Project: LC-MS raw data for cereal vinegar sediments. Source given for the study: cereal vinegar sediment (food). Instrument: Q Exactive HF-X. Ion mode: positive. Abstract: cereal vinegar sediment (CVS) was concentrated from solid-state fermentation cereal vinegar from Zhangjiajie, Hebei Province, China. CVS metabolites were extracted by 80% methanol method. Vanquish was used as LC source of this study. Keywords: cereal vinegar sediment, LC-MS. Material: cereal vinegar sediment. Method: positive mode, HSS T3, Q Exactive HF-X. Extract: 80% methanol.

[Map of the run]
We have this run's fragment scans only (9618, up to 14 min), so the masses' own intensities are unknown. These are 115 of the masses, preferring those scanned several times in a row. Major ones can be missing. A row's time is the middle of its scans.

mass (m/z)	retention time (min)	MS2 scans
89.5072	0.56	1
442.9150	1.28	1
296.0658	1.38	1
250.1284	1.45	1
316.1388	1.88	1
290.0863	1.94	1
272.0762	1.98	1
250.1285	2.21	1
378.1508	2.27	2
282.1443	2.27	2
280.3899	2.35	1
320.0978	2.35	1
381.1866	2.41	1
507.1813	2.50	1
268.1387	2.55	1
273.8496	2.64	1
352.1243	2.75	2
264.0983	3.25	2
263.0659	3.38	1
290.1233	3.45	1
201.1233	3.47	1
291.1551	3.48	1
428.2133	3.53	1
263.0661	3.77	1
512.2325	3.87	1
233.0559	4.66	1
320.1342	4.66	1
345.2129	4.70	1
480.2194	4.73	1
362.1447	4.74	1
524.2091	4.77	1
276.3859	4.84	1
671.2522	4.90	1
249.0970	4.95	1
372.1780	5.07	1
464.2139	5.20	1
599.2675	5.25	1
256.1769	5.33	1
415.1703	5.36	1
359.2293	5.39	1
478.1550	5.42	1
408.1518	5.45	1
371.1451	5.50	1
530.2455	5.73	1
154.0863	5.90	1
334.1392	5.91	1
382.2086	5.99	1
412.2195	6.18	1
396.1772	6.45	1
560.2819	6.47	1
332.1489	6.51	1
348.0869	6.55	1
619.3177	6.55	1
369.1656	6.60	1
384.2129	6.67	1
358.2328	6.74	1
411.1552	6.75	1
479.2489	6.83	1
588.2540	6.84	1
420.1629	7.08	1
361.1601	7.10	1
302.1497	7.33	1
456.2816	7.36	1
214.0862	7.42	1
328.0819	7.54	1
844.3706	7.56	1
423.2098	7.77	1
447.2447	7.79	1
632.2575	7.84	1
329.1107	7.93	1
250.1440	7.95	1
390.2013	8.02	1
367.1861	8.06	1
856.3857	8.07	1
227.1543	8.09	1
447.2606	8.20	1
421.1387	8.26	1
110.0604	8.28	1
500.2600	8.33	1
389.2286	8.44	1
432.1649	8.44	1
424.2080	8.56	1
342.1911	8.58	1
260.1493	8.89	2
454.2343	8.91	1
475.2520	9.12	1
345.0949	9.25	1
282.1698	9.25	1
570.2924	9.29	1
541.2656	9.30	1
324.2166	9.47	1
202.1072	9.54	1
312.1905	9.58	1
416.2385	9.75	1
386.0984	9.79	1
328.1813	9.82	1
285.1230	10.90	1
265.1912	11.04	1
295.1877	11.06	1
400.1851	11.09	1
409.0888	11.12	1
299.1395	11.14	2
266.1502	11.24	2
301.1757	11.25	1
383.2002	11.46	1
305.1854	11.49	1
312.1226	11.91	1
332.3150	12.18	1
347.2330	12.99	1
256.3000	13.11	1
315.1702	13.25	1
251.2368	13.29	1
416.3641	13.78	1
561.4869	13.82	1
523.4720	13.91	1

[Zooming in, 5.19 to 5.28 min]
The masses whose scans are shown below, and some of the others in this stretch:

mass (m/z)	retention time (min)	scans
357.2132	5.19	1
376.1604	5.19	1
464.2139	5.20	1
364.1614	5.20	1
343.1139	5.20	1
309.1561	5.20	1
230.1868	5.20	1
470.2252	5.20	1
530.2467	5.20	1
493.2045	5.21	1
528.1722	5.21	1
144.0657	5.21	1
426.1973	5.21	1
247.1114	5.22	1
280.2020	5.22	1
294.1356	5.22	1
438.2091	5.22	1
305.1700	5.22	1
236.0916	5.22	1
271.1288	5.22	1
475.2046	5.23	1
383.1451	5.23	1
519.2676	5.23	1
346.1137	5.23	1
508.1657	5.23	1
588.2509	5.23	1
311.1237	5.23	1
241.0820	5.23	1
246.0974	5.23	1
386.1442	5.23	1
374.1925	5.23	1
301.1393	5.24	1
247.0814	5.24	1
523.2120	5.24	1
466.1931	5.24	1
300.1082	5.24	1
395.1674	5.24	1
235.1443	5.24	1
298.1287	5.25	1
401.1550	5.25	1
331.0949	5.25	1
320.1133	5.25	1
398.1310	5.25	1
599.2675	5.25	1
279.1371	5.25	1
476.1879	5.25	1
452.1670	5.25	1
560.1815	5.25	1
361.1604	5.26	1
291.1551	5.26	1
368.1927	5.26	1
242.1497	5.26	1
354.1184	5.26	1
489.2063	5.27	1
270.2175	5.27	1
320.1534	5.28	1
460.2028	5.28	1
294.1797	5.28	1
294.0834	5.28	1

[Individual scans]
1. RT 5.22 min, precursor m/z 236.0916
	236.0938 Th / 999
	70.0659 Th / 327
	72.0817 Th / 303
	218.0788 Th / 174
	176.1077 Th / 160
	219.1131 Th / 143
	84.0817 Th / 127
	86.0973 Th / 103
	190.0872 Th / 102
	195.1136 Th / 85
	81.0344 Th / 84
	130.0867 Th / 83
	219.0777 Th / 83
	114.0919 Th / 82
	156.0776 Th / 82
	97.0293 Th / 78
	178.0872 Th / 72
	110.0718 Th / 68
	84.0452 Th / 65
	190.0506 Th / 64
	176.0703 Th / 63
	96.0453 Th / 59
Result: Tentative composition C12H14NO4+. (p = 0.82).
Peak assignments: 70.0659 = C4H8N+; 72.0817 = C4H10N+; 81.0344 = C5H5O+; 84.0452 = C4H6NO+; 84.0817 = C5H10N+; 96.0453 = C5H6NO+; 97.0293 = C5H5O2+; 178.0872 = C10H12NO2+ (loss of C2H2O2); 190.0506 = C10H8NO3+ (loss of C2H6O); 190.0872 = C11H12NO2+ (loss of CH2O2); 236.0938 = C12H14NO4+ (precursor)
Possible structures for C12H13NO4 [M+H]+ (probability): O=C(O)C1C2C=CC3(CN(C4CC4)C(=O)C13)O2 (10%); 4-(4-acetamidophenyl)-4-oxobutanoic acid, CC(=O)Nc1ccc(C(=O)CCC(=O)O)cc1 (7%); something else (83%)

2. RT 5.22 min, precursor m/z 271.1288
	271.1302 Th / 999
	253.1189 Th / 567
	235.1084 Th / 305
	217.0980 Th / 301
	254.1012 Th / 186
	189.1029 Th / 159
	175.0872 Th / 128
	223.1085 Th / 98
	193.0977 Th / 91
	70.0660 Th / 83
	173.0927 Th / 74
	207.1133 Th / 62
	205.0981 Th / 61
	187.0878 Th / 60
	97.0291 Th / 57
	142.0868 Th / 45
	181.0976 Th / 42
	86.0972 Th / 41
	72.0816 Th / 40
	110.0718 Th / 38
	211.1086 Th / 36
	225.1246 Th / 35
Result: The ion is C12H19N2O5+. (p = 0.99).
Peak assignments: 70.0660 = C4H8N+; 72.0816 = C4H10N+; 86.0972 = C5H12N+; 97.0291 = C5H5O2+; 142.0868 = C7H12NO2+; 173.0927 = C7H13N2O3+ (loss of C5H6O2); 175.0872 = C10H11N2O+; 181.0976 = C9H13N2O2+ (loss of C3H6O3); 187.0878 = C11H11N2O+; 189.1029 = C11H13N2O+; 193.0977 = C10H13N2O2+ (loss of C2H6O3); 205.0981 = C11H13N2O2+; 207.1133 = C11H15N2O2+ (loss of CH2O2 + H2O); 211.1086 = C10H15N2O3+ (loss of C2H4O2); 217.0980 = C12H13N2O2+ (loss of 3 H2O); 223.1085 = C11H15N2O3+ (loss of CH4O2); 225.1246 = C11H17N2O3+ (loss of CH2O2); 235.1084 = C12H15N2O3+ (loss of 2 H2O); 253.1189 = C12H17N2O4+ (loss of H2O); 271.1302 = C12H19N2O5+ (precursor)

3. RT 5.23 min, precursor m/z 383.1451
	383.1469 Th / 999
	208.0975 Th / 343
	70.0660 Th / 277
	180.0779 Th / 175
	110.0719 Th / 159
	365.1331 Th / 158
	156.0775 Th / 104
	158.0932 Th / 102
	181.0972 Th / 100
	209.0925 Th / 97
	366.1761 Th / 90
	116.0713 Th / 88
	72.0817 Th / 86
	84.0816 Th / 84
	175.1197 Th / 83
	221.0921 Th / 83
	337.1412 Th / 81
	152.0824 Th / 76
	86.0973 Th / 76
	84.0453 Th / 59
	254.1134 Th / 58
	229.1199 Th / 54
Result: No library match. Ranked ion formulas (unconfirmed): C18H19N6O4+, score 0.14. Precursor loses CH2O2 to 337.1412. Low-mass fragments fit 158.0932 C6H12N3O2+, 156.0775 C6H10N3O2+, 152.0824 C7H10N3O+, 116.0713 C5H10NO2+, 110.0719 C5H8N3+, 86.0973 C5H12N+, 84.0816 C5H10N+, 84.0453 C4H6NO+, 72.0817 C4H10N+, 70.0660 C4H8N+. Possible markers: 110.0719 (histidine immonium), 86.0973 (leucine or isoleucine immonium), 84.0816 (lysine or pipecolate immonium).

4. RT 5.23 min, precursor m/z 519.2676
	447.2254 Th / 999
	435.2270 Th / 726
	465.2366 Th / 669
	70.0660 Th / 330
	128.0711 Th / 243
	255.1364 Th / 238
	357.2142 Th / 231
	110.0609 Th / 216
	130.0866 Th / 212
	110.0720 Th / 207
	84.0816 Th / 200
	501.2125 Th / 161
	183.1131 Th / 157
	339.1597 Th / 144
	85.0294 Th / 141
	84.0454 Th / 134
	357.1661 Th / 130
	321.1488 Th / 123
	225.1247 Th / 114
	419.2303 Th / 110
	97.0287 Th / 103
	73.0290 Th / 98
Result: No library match. No formula scored well. Low-mass fragments fit 130.0866 C6H12NO2+, 128.0711 C6H10NO2+, 110.0720 C5H8N3+, 110.0609 C6H8NO+, 97.0287 C5H5O2+, 85.0294 C4H5O2+, 84.0816 C5H10N+, 84.0454 C4H6NO+, 73.0290 C3H5O2+, 70.0660 C4H8N+. Possible markers: 110.0720 (histidine immonium), 84.0816 (lysine or pipecolate immonium), 70.0660 (proline immonium).

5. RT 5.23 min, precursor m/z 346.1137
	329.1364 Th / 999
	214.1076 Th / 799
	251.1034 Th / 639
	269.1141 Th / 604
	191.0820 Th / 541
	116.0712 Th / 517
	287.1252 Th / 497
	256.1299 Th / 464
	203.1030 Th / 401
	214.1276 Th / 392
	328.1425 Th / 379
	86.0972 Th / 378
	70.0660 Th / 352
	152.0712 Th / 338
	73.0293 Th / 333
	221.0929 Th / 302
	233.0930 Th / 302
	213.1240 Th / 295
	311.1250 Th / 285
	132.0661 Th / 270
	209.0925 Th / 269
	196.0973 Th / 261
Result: Tentative composition C15H16N5O5+. Possibly formed in the source.

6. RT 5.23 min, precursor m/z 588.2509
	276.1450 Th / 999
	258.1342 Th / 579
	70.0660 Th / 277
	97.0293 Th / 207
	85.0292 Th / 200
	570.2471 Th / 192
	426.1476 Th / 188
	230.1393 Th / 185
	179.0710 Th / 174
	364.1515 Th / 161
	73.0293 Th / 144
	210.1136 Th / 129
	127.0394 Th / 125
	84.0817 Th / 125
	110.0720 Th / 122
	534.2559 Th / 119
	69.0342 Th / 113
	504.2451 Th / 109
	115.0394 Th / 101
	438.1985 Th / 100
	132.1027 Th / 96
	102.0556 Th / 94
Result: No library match. No formula scored well. Low-mass fragments fit 132.1027 C6H14NO2+, 127.0394 C6H7O3+, 115.0394 C5H7O3+, 110.0720 C5H8N3+, 102.0556 C4H8NO2+, 97.0293 C5H5O2+, 85.0292 C4H5O2+, 84.0817 C5H10N+, 73.0293 C3H5O2+, 70.0660 C4H8N+, 69.0342 C4H5O+. Possible markers: 70.0660 (proline immonium).

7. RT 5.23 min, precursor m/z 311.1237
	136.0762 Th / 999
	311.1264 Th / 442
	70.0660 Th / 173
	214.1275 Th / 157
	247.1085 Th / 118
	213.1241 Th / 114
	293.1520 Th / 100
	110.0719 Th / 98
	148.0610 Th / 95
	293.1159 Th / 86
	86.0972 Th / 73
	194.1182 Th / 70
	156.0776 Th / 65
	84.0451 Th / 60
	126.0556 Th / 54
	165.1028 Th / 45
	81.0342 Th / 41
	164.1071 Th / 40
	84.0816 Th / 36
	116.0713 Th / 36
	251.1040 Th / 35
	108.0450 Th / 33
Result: C14H19N2O6+; most likely C14H18N2O6 as [M+H]+. No structure assigned. (p = 0.92).
Peak assignments: 70.0660 = C4H8N+; 81.0342 = C5H5O+; 84.0451 = C4H6NO+; 86.0972 = C5H12N+; 126.0556 = C6H8NO2+; 136.0762 = C8H10NO+; 148.0610 = C5H10NO4+; 165.1028 = C9H13N2O+; 194.1182 = C11H16NO2+; 213.1241 = C10H17N2O3+ (loss of C4H2O3); 247.1085 = C13H15N2O3+ (loss of CH2O2 + H2O); 311.1264 = C14H19N2O6+ (precursor)
Possible structures for C14H18N2O6 [M+H]+ (probability): tyrosylglutamic acid, NC(Cc1ccc(O)cc1)C(=O)NC(CCC(=O)O)C(=O)O (49%); something else (51%)

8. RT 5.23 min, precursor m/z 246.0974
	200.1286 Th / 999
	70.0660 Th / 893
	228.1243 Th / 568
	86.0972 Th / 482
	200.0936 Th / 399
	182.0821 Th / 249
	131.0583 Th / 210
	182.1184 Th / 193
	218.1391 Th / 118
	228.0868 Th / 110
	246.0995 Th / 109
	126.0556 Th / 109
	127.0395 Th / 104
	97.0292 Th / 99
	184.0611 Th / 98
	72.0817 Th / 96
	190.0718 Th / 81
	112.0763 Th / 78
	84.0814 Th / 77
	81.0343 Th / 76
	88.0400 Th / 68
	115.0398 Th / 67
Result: C10H16NO6+; most likely C10H15NO6 as [M+H]+. No structure assigned. (p = 0.84). Likely class: Carboxylic acids and derivatives.
Peak assignments: 70.0660 = C4H8N+; 72.0817 = C4H10N+; 81.0343 = C5H5O+; 84.0814 = C5H10N+; 86.0972 = C5H12N+; 88.0400 = C3H6NO2+; 97.0292 = C5H5O2+; 112.0763 = C6H10NO+; 115.0398 = C5H7O3+; 126.0556 = C6H8NO2+; 127.0395 = C6H7O3+; 182.0821 = C9H12NO3+ (loss of CH2O2 + H2O); 184.0611 = C8H10NO4+ (loss of C2H6O2); 190.0718 = C7H12NO5+ (loss of C3H4O); 200.0936 = C9H14NO4+ (loss of CH2O2); 228.0868 = C10H14NO5+ (loss of H2O); 246.0995 = C10H16NO6+ (precursor)

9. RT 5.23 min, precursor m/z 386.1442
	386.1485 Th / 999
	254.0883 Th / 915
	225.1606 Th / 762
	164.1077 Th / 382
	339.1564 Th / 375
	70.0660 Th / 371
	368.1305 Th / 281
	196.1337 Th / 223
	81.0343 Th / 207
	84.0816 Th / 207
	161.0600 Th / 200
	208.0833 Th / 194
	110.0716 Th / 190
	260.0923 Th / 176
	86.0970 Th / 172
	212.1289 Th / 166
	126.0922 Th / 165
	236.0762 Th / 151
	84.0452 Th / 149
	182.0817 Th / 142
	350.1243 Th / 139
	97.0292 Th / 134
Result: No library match. No formula scored well. Precursor loses 2 H2O to 350.1243. Low-mass fragments fit 164.1077 C10H14NO+, 126.0922 C7H12NO+, 110.0716 C5H8N3+, 97.0292 C5H5O2+, 86.0970 C5H12N+, 84.0816 C5H10N+, 84.0452 C4H6NO+, 81.0343 C5H5O+, 70.0660 C4H8N+. Possible markers: 110.0716 (histidine immonium), 86.0970 (leucine or isoleucine immonium), 84.0816 (lysine or pipecolate immonium).

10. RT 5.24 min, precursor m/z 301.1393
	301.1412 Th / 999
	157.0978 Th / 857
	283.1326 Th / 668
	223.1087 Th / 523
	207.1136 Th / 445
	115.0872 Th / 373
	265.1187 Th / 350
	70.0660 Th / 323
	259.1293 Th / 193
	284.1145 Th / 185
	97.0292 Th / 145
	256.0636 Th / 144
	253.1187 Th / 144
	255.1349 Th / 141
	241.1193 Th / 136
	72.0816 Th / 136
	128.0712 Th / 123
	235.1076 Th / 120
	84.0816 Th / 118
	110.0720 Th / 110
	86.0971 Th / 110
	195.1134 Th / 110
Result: The ion is C13H21N2O6+. Possibly formed in the source. (p = 0.97).
Peak assignments: 70.0660 = C4H8N+; 72.0816 = C4H10N+; 84.0816 = C5H10N+; 86.0971 = C5H12N+; 97.0292 = C5H5O2+; 115.0872 = C5H11N2O+; 128.0712 = C6H10NO2+; 157.0978 = C7H13N2O2+; 195.1134 = C10H15N2O2+; 207.1136 = C11H15N2O2+ (loss of C2H6O4); 223.1087 = C11H15N2O3+ (loss of C2H6O3); 241.1193 = C11H17N2O4+ (loss of C2H4O2); 253.1187 = C12H17N2O4+ (loss of CH4O2); 255.1349 = C12H19N2O4+ (loss of CH2O2); 259.1293 = C11H19N2O5+ (loss of C2H2O); 265.1187 = C13H17N2O4+ (loss of 2 H2O); 284.1145 = C13H18NO6+ (loss of NH3); 301.1412 = C13H21N2O6+ (precursor)

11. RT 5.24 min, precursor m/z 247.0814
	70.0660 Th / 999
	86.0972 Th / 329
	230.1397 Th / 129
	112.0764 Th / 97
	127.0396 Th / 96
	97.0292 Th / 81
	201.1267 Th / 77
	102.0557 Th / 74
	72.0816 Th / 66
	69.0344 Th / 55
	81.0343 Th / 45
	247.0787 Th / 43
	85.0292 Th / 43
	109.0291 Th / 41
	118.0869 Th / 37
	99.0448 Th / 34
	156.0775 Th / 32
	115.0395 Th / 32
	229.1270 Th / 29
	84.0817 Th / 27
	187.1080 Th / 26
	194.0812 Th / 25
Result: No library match. No formula scored well. Low-mass fragments fit 127.0396 C6H7O3+, 112.0764 C6H10NO+, 102.0557 C4H8NO2+, 97.0292 C5H5O2+, 72.0816 C4H10N+, 70.0660 C4H8N+, 69.0344 C4H5O+. Possible markers: 70.0660 (proline immonium).

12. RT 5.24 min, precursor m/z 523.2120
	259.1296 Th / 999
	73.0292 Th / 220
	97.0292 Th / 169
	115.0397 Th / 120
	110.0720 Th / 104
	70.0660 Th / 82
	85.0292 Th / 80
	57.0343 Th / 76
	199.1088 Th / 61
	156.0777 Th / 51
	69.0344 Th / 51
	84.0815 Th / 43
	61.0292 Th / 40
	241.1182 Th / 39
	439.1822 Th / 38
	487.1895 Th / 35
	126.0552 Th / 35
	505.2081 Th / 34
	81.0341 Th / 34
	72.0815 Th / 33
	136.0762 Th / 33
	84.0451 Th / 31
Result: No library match. No formula scored well. Low-mass fragments fit 156.0777 C6H10N3O2+, 115.0397 C5H7O3+, 110.0720 C5H8N3+, 97.0292 C5H5O2+, 85.0292 C4H5O2+, 73.0292 C3H5O2+, 70.0660 C4H8N+, 69.0344 C4H5O+, 57.0343 C3H5O+.

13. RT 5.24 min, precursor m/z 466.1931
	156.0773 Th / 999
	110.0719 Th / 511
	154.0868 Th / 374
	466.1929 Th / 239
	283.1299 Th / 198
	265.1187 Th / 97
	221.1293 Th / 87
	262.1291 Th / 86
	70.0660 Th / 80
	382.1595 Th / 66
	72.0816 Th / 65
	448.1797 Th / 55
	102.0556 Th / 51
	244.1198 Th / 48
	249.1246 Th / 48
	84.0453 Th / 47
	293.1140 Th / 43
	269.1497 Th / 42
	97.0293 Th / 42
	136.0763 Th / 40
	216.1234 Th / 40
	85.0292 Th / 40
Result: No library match. Ranked ion formulas (unconfirmed): C20H28N5O8+, score 0.50. Low-mass fragments fit 156.0773 C6H10N3O2+, 154.0868 C8H12NO2+, 110.0719 C5H8N3+, 102.0556 C4H8NO2+, 72.0816 C4H10N+, 70.0660 C4H8N+. Possible markers: 110.0719 (histidine immonium).

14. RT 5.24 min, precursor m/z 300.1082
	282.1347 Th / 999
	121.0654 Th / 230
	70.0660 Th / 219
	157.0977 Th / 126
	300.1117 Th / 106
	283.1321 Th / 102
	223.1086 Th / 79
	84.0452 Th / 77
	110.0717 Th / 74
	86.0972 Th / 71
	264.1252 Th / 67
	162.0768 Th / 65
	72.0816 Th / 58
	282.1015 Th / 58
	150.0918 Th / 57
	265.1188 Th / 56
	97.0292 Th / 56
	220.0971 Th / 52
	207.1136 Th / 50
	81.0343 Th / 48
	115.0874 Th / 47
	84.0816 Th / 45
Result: Tentative composition C13H18NO7+. This ion alone may not settle the call. Some main peaks are unassigned, so the spectrum may be mixed.

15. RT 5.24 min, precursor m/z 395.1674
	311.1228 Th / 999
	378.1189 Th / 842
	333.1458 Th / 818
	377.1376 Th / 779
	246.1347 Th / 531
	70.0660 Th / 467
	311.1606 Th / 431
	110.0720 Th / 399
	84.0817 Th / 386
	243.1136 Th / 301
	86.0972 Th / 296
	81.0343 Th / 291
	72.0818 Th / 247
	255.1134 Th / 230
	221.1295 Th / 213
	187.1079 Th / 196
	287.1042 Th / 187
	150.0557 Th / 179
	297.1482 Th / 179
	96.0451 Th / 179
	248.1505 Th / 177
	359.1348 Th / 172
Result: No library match. No formula scored well. Low-mass fragments fit 110.0720 C5H8N3+, 96.0451 C5H6NO+, 86.0972 C5H12N+, 84.0817 C5H10N+, 81.0343 C5H5O+, 70.0660 C4H8N+. Possible markers: 110.0720 (histidine immonium), 86.0972 (leucine or isoleucine immonium), 84.0817 (lysine or pipecolate immonium).

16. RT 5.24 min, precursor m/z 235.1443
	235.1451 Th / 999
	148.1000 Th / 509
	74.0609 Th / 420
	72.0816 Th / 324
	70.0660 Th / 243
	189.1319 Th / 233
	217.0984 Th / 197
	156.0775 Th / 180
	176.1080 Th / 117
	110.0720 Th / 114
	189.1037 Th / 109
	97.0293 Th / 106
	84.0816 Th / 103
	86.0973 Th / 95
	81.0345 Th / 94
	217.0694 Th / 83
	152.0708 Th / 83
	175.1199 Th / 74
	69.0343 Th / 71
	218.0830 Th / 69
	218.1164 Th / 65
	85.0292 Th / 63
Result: Tentative composition C13H19N2O2+. The call may need more than this one scan. (p = 0.68).
Peak assignments: 69.0343 = C4H5O+; 70.0660 = C4H8N+; 72.0816 = C4H10N+; 74.0609 = C3H8NO+; 81.0345 = C5H5O+; 84.0816 = C5H10N+; 85.0292 = C4H5O2+; 86.0973 = C5H12N+; 97.0293 = C5H5O2+; 148.1000 = C9H12N2+•; 152.0708 = C8H10NO2+ (loss of C5H9N); 176.1080 = C11H14NO+ (loss of C2H5NO); 189.1037 = C11H13N2O+ (loss of C2H6O); 235.1451 = C13H19N2O2+ (precursor)

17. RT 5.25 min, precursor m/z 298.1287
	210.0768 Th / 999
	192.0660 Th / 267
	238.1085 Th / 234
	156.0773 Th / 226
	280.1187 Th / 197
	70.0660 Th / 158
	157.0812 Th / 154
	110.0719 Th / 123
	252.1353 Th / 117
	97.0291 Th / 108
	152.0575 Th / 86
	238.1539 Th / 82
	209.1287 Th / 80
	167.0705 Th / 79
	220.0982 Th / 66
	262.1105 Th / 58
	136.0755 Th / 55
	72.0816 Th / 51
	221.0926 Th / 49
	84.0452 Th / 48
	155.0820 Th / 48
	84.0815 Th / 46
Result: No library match. Ranked ion formulas (unconfirmed): C14H20NO6+, score 0.92. If right, neutral C14H19NO6, [M+H]+. If C14H20NO6+: peaks explained: 280.1187 C14H18NO5+, 238.1085 C12H16NO4+, 220.0982 C12H14NO3+, 210.0768 C10H12NO4+, 192.0660 C10H10NO3+, 167.0705 C9H11O3+, 136.0755 C8H10NO+, 97.0291 C5H5O2+, 84.0815 C5H10N+, 84.0452 C4H6NO+, 72.0816 C4H10N+, 70.0660 C4H8N+. Precursor loses H2O to 280.1187, C2H4O2 to 238.1085.

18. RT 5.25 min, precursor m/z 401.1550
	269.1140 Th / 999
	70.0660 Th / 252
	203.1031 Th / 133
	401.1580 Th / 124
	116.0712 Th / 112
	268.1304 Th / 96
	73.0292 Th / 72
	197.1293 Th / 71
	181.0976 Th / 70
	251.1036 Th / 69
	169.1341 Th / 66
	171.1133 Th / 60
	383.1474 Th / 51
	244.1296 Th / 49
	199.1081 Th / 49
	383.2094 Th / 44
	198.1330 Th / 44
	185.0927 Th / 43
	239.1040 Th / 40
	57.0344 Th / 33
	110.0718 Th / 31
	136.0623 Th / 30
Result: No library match. Ranked ion formulas (unconfirmed): C17H25N2O9+, score 0.73. If right, neutral C17H24N2O9, [M+H]+. If C17H25N2O9+: assigned product ions: 383.1474 C17H23N2O8+, 269.1140 C12H17N2O5+, 251.1036 C12H15N2O4+, 239.1040 C11H15N2O4+, 203.1031 C8H15N2O4+, 199.1081 C9H15N2O3+, 197.1293 C10H17N2O2+, 185.0927 C8H13N2O3+, 181.0976 C9H13N2O2+, 171.1133 C8H15N2O2+, 169.1341 C9H17N2O+, 116.0712 C5H10NO2+, 73.0292 C3H5O2+, 70.0660 C4H8N+. Precursor loses C5H8O4 to 269.1140.

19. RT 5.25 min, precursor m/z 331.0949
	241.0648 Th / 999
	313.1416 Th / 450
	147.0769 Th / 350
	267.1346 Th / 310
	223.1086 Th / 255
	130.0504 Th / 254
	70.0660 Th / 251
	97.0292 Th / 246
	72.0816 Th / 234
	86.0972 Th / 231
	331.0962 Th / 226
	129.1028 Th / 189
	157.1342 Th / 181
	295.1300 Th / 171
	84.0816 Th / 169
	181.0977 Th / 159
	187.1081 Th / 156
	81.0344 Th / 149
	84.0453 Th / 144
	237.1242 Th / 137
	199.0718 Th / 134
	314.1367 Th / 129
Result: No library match. No formula scored well. Low-mass fragments fit 157.1342 C8H17N2O+, 147.0769 C5H11N2O3+, 130.0504 C5H8NO3+, 129.1028 C6H13N2O+, 97.0292 C5H5O2+, 86.0972 C5H12N+, 84.0816 C5H10N+, 84.0453 C4H6NO+, 81.0344 C5H5O+, 72.0816 C4H10N+, 70.0660 C4H8N+. Possible markers: 86.0972 (leucine or isoleucine immonium), 84.0816 (lysine or pipecolate immonium), 70.0660 (proline immonium).

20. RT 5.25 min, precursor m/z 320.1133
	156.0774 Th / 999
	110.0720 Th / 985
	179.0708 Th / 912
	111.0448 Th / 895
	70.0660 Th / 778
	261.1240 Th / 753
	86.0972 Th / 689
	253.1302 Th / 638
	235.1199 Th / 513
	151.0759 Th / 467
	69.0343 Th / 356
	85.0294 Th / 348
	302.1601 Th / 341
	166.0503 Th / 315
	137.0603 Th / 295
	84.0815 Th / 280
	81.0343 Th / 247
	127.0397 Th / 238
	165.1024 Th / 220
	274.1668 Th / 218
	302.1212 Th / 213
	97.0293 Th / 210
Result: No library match. No formula scored well. Low-mass fragments fit 156.0774 C6H10N3O2+, 127.0397 C6H7O3+, 111.0448 C6H7O2+, 110.0720 C5H8N3+, 97.0293 C5H5O2+, 86.0972 C5H12N+, 85.0294 C4H5O2+, 84.0815 C5H10N+, 81.0343 C5H5O+, 70.0660 C4H8N+, 69.0343 C4H5O+. Possible markers: 110.0720 (histidine immonium), 86.0972 (leucine or isoleucine immonium), 84.0815 (lysine or pipecolate immonium).

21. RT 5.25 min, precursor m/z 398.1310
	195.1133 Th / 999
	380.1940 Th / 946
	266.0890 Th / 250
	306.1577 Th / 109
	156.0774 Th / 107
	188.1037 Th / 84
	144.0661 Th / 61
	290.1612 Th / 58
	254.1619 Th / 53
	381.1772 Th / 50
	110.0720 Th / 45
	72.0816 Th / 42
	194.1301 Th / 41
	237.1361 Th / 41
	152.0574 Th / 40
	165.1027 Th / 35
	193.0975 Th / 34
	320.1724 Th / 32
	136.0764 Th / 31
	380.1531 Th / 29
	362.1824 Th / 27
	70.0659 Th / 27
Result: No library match. No formula scored well. Low-mass fragments fit 156.0774 C6H10N3O2+, 144.0661 C6H10NO3+.

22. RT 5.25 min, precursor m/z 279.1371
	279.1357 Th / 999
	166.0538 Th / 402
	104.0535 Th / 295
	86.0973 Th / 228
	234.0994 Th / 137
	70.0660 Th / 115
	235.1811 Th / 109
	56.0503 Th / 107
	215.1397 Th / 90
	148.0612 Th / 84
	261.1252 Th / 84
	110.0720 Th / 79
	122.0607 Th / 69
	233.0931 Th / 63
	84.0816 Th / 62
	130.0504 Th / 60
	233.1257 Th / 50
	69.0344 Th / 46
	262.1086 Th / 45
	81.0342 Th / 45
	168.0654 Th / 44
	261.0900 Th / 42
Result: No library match. Ranked ion formulas (unconfirmed): C11H23N2O4S+, score 0.90. If right, neutral C11H22N2O4S, [M+H]+. If C11H23N2O4S+: peaks explained: 215.1397 C10H19N2O3+, 168.0654 C8H10NO3+, 166.0538 C5H12NO3S+, 148.0612 C5H10NO4+, 130.0504 C5H8NO3+, 122.0607 C7H8NO+, 104.0535 C4H10NS+, 86.0973 C5H12N+, 84.0816 C5H10N+, 81.0342 C5H5O+, 70.0660 C4H8N+, 69.0344 C4H5O+, 56.0503 C3H6N+.

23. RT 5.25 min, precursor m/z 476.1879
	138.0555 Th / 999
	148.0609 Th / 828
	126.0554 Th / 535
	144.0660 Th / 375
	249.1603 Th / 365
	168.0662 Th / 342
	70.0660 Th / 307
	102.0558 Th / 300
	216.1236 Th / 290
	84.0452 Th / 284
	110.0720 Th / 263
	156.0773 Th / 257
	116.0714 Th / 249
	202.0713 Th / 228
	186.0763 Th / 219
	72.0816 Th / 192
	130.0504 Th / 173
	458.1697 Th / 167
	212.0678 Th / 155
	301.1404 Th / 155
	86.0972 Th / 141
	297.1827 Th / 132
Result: Likely (anNAM)-Ae, CC(=O)NC1C2OCC(O2)C(O)C1OC(C)C(=O)NC(C)C(=O)NC(CCC(=O)O)C(=O)O or a close isomer (C19H29N3O11, [M+H]+). (p = 0.71).
Peak assignments: 70.0660 = C4H8N+; 72.0816 = C4H10N+; 84.0452 = C4H6NO+; 86.0972 = C5H12N+; 102.0558 = C4H8NO2+; 110.0720 = C5H8N3+; 116.0714 = C5H10NO2+; 126.0554 = C6H8NO2+; 130.0504 = C5H8NO3+; 138.0555 = C7H8NO2+; 144.0660 = C6H10NO3+; 148.0609 = C5H10NO4+; 156.0773 = C6H10N3O2+; 168.0662 = C8H10NO3+; 186.0763 = C8H12NO4+; 202.0713 = C8H12NO5+; 212.0678 = C8H10N3O4+; 216.1236 = C10H18NO4+; 249.1603 = C14H21N2O2+; 297.1827 = C15H25N2O4+; 301.1404 = C13H21N2O6+

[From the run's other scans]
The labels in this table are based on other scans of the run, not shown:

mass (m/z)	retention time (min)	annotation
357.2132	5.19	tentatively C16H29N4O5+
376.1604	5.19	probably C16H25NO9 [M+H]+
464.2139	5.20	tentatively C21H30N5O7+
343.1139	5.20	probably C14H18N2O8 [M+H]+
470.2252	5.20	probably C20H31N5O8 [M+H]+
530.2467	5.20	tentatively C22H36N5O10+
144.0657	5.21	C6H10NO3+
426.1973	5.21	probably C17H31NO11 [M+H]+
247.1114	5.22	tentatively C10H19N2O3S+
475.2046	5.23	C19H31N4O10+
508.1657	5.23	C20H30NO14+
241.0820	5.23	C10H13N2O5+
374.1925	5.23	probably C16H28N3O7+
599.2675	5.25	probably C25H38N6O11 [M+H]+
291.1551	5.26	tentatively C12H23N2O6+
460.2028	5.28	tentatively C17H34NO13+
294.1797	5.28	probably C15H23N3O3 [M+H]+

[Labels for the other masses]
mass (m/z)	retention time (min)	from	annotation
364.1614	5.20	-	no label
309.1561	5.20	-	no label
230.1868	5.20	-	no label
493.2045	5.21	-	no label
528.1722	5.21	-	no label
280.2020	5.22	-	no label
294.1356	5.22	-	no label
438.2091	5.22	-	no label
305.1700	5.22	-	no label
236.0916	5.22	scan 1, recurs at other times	tentatively C12H14NO4+ (perhaps background, or a peak's tail)
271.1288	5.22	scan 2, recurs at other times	C12H19N2O5+ (perhaps background, or a peak's tail)
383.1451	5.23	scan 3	no label
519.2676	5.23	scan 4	no label
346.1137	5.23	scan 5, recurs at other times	tentatively C15H16N5O5+ (perhaps background, or a peak's tail)
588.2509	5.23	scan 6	no label
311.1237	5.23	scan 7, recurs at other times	probably C14H18N2O6 [M+H]+ (perhaps background, or a peak's tail)
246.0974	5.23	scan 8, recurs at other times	probably C10H15NO6 [M+H]+ (perhaps background, or a peak's tail)
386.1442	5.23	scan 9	no label
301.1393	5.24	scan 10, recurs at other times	C13H21N2O6+ (perhaps background, or a peak's tail)
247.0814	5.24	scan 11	no label
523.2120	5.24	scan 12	no label
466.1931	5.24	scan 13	no label
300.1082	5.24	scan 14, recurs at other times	tentatively C13H18NO7+ (the spectrum may be mixed) (perhaps background, or a peak's tail)
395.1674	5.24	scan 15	no label
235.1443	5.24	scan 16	tentatively C13H19N2O2+
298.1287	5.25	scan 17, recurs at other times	no label (perhaps background, or a peak's tail)
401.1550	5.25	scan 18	no label
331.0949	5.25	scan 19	no label
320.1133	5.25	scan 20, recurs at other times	no label (perhaps background, or a peak's tail)
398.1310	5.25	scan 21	no label
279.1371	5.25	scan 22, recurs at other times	no label (perhaps background, or a peak's tail)
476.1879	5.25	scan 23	likely (anNAM)-Ae or an isomer, C19H29N3O11 [M+H]+
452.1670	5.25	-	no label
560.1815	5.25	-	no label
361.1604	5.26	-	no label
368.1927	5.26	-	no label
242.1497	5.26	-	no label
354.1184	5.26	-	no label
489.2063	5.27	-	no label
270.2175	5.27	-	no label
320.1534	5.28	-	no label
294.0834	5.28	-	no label